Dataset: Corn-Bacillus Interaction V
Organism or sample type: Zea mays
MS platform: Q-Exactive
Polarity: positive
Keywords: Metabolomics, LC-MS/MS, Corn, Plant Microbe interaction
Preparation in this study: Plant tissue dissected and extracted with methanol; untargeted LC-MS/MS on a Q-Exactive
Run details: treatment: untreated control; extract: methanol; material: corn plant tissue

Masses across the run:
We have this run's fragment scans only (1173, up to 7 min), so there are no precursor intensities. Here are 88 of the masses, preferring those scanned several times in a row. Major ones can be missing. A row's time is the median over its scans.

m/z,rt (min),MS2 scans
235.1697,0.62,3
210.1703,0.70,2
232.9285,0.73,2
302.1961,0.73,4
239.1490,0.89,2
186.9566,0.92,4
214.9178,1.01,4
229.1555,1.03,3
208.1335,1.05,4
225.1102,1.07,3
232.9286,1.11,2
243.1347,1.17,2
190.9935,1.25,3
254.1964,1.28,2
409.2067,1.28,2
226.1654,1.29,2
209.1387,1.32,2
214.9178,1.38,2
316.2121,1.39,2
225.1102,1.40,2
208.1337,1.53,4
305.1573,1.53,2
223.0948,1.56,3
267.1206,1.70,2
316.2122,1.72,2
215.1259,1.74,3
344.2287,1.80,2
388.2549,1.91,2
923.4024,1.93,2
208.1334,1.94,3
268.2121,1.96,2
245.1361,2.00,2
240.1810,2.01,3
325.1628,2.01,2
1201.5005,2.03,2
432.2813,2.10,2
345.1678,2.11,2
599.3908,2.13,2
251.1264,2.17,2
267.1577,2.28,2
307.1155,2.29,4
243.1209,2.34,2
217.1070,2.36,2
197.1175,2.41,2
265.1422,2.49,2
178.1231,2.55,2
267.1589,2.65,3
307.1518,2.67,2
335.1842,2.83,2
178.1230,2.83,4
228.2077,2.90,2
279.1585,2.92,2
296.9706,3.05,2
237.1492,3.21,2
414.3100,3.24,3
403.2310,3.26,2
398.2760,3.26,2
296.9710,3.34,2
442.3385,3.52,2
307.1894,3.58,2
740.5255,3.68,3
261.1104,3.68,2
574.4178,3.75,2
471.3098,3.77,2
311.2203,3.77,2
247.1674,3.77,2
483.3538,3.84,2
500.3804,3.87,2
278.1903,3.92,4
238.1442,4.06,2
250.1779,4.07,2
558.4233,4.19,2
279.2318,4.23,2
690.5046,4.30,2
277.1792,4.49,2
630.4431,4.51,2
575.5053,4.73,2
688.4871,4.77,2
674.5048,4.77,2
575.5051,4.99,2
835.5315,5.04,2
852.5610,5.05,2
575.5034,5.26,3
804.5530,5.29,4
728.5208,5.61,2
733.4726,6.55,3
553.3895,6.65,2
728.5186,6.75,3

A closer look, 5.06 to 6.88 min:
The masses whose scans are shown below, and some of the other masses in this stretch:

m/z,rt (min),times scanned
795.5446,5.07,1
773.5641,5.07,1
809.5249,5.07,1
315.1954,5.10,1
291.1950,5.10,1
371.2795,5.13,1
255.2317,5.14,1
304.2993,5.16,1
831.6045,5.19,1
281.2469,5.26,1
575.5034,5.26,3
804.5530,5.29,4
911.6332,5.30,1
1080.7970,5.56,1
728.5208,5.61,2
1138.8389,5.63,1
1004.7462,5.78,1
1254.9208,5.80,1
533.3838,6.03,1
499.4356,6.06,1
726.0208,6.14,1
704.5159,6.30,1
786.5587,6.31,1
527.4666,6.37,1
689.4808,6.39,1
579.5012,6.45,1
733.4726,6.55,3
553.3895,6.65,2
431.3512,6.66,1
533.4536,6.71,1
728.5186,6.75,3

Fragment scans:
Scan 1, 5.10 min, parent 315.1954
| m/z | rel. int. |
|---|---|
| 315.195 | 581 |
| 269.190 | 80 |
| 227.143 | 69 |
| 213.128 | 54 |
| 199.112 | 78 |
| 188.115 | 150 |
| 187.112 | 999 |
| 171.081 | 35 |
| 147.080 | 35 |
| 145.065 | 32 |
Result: Neutral formula C20H26O3 ([M+H]+); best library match 1,4a-dimethyl-9-oxo-7-propan-2-yl-3,4,10,10a-tetrahydro-2H-phenanthrene-1-carboxylic acid, SMILES CC(C)c1ccc2c(c1)C(=O)CC1C(C)(C(=O)O)CCCC21C.
Fragment ions: 315.195 C20H27O3+ precursor; 269.190 C19H25O+ (loss of CH2O2); 227.143 C16H19O+ (loss of C4H8O2); 213.128 C15H17O+ (loss of C5H10O2); 199.112 C14H15O+ (loss of C6H12O2); 187.112 C13H15O+ (loss of C7H12O2); 171.081 C12H11O+ (loss of C8H16O2); 147.080 C10H11O+ (loss of C10H16O2); 145.065 C10H9O+ (loss of C10H18O2)

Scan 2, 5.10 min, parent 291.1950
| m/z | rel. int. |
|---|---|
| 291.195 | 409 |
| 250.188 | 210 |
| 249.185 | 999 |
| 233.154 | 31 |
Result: Ion formula C18H27O3+; adduct and structure open.
Fragment ions: 291.195 C18H27O3+ precursor; 249.185 C16H25O2+ (loss of C2H2O)

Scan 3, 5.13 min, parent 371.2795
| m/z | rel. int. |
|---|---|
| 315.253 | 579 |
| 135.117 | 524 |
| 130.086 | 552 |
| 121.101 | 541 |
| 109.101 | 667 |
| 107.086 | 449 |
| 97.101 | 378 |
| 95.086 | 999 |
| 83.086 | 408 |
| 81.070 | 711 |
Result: Low-mass fragments fit 135.117 C10H15+, 121.101 C9H13+, 109.101 C8H13+, 107.086 C8H11+, 97.101 C7H13+, 95.086 C7H11+, 83.086 C6H11+, 81.070 C6H9+.

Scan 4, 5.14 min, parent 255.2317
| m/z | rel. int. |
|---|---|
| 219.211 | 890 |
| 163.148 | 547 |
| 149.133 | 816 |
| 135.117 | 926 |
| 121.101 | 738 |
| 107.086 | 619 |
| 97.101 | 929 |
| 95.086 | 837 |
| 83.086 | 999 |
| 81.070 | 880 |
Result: Ion formula C16H31O2+; adduct and structure open. Class: Fatty Acyls.
Fragment ions: 219.211 C16H27+ (loss of 2 H2O); 135.117 C10H15+; 121.101 C9H13+; 107.086 C8H11+; 97.101 C7H13+ (loss of C9H18O2); 95.086 C7H11+ (loss of C9H20O2); 83.086 C6H11+ (loss of C10H20O2); 81.070 C6H9+ (loss of C10H22O2)

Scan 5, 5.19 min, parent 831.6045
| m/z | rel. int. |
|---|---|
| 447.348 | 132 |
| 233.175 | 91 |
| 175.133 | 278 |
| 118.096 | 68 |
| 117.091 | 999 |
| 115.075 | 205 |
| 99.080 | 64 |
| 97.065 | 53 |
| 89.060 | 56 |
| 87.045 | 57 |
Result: [M+H]+ of C42H86O15, probably CC(O)COC(C)COC(C)COC(C)COC(C)COC(C)COC(C)COC(C)COC(C)COC(C)COC(C)COC(C)COC(C)COC(C)CO.
Fragment ions: 447.348 C28H47O4+; 233.175 C12H25O4+; 175.133 C9H19O3+; 117.091 C6H13O2+; 115.075 C6H11O2+; 99.080 C6H11O+; 97.065 C6H9O+; 89.060 C4H9O2+ from *COC(C)CO; 87.045 C4H7O2+
Ranked candidates for C42H86O15 [M+H]+: CC(O)COC(C)COC(C)COC(C)COC(C)COC(C)COC(C)COC(C)COC(C)COC(C)COC(C)COC(C)COC(C)COC(C)CO: 75%; none of these: 25%

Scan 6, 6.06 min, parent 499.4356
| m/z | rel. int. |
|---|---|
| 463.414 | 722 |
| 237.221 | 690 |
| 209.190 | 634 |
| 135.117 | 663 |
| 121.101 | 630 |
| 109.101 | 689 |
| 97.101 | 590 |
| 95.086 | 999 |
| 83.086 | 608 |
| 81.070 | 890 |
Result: Ion C30H59O5+, likely [M+H]+ of C30H58O5; structure open. This scan alone may not settle the call.
Fragment ions: 463.414 C30H55O3+ (loss of 2 H2O); 237.221 C16H29O+; 209.190 C14H25O+; 135.117 C10H15+; 121.101 C9H13+; 109.101 C8H13+; 97.101 C7H13+; 95.086 C7H11+; 83.086 C6H11+; 81.070 C6H9+

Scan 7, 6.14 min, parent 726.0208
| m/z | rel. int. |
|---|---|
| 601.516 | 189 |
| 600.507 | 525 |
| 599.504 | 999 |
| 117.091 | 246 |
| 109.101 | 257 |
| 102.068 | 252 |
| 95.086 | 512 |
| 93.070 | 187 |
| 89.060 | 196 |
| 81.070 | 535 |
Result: Low-mass fragments fit 109.101 C8H13+, 95.086 C7H11+, 93.070 C7H9+, 89.060 C4H9O2+, 81.070 C6H9+.

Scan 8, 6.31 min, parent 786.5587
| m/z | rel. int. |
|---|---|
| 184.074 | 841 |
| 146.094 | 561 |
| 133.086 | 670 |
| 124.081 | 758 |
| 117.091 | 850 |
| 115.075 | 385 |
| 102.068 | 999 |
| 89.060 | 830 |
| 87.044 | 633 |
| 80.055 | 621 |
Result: Low-mass fragments fit 89.060 C4H9O2+, 87.044 C4H7O2+.

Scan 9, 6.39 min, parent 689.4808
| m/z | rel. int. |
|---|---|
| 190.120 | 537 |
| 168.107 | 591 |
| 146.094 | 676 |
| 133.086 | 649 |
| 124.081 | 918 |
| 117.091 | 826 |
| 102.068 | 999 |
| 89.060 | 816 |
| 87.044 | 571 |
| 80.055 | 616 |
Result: Low-mass fragments fit 89.060 C4H9O2+, 87.044 C4H7O2+.

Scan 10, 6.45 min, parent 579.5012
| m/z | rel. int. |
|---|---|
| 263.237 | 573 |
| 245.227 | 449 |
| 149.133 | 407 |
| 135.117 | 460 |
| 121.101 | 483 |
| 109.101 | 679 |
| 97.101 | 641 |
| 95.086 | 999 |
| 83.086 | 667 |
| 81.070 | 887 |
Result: Best ion formula, uncertain: C36H67O5+. This scan alone may not settle the call.
Fragment ions: 263.237 C18H31O+; 245.227 C18H29+; 149.133 C11H17+; 135.117 C10H15+; 121.101 C9H13+; 109.101 C8H13+; 97.101 C7H13+; 95.086 C7H11+; 83.086 C6H11+; 81.070 C6H9+

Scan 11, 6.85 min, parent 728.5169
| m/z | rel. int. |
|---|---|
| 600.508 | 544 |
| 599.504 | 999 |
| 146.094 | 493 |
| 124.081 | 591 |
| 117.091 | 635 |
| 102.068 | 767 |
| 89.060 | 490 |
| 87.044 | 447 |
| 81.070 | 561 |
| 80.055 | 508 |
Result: Best ion formula, uncertain: C36H74NO13+. This spectrum alone may not be enough to confirm it.
Fragment ions: 117.091 C6H13O2+; 89.060 C4H9O2+; 87.044 C4H7O2+; 81.070 C6H9+

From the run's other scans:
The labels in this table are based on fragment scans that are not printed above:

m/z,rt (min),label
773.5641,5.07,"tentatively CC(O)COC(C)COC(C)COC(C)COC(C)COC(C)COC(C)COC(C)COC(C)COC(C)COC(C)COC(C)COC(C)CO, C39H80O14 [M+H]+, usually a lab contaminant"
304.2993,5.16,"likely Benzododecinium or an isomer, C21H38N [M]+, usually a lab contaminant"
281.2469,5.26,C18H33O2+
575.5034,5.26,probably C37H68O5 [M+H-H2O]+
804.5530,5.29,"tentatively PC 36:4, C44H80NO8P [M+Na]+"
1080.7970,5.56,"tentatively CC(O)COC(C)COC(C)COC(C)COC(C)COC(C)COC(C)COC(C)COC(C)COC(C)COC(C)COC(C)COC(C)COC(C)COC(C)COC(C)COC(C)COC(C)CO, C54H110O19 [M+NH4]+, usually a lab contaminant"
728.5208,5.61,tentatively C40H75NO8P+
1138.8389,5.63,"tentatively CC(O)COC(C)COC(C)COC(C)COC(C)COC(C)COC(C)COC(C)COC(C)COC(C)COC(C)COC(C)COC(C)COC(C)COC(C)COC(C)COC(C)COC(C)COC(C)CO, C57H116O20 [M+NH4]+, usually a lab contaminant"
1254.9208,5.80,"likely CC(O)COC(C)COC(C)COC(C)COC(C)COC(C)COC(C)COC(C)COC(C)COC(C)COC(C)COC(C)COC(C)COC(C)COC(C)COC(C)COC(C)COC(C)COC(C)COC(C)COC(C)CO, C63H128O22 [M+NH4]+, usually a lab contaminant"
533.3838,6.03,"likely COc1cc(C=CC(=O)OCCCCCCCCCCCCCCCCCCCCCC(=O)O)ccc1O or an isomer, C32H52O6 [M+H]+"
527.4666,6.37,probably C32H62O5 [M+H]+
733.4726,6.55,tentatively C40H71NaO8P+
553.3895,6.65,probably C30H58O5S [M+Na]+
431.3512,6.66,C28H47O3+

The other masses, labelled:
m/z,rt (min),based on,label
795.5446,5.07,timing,"probably [M+Na]+ of the molecule that gives 773.5641 (C39H80O14), usually a lab contaminant"
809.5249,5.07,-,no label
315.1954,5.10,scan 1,"putatively 1,4a-dimethyl-9-oxo-7-propan-2-yl-3,4,10,10a-tetrahydro-2H-phenanthrene-1-carboxylic acid, C20H26O3 [M+H]+"
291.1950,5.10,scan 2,C18H27O3+
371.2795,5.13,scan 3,no label
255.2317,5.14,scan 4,C16H31O2+
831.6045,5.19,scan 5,"likely CC(O)COC(C)COC(C)COC(C)COC(C)COC(C)COC(C)COC(C)COC(C)COC(C)COC(C)COC(C)COC(C)COC(C)CO, C42H86O15 [M+H]+, usually a lab contaminant"
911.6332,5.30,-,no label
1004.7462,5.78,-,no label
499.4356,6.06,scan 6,probably C30H58O5 [M+H]+
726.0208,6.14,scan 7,no label
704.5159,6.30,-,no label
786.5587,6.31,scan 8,no label
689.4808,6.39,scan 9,no label
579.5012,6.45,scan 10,tentatively C36H67O5+
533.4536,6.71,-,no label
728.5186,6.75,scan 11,tentatively C36H74NO13+

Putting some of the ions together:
- At 5.07 min, 2 masses probably come from one molecule, tentatively CC(O)COC(C)COC(C)COC(C)COC(C)COC(C)COC(C)COC(C)COC(C)COC(C)COC(C)COC(C)COC(C)CO (C39H80O14), usually a lab contaminant: 773.5641 [M+H]+ and 795.5446 [M+Na]+.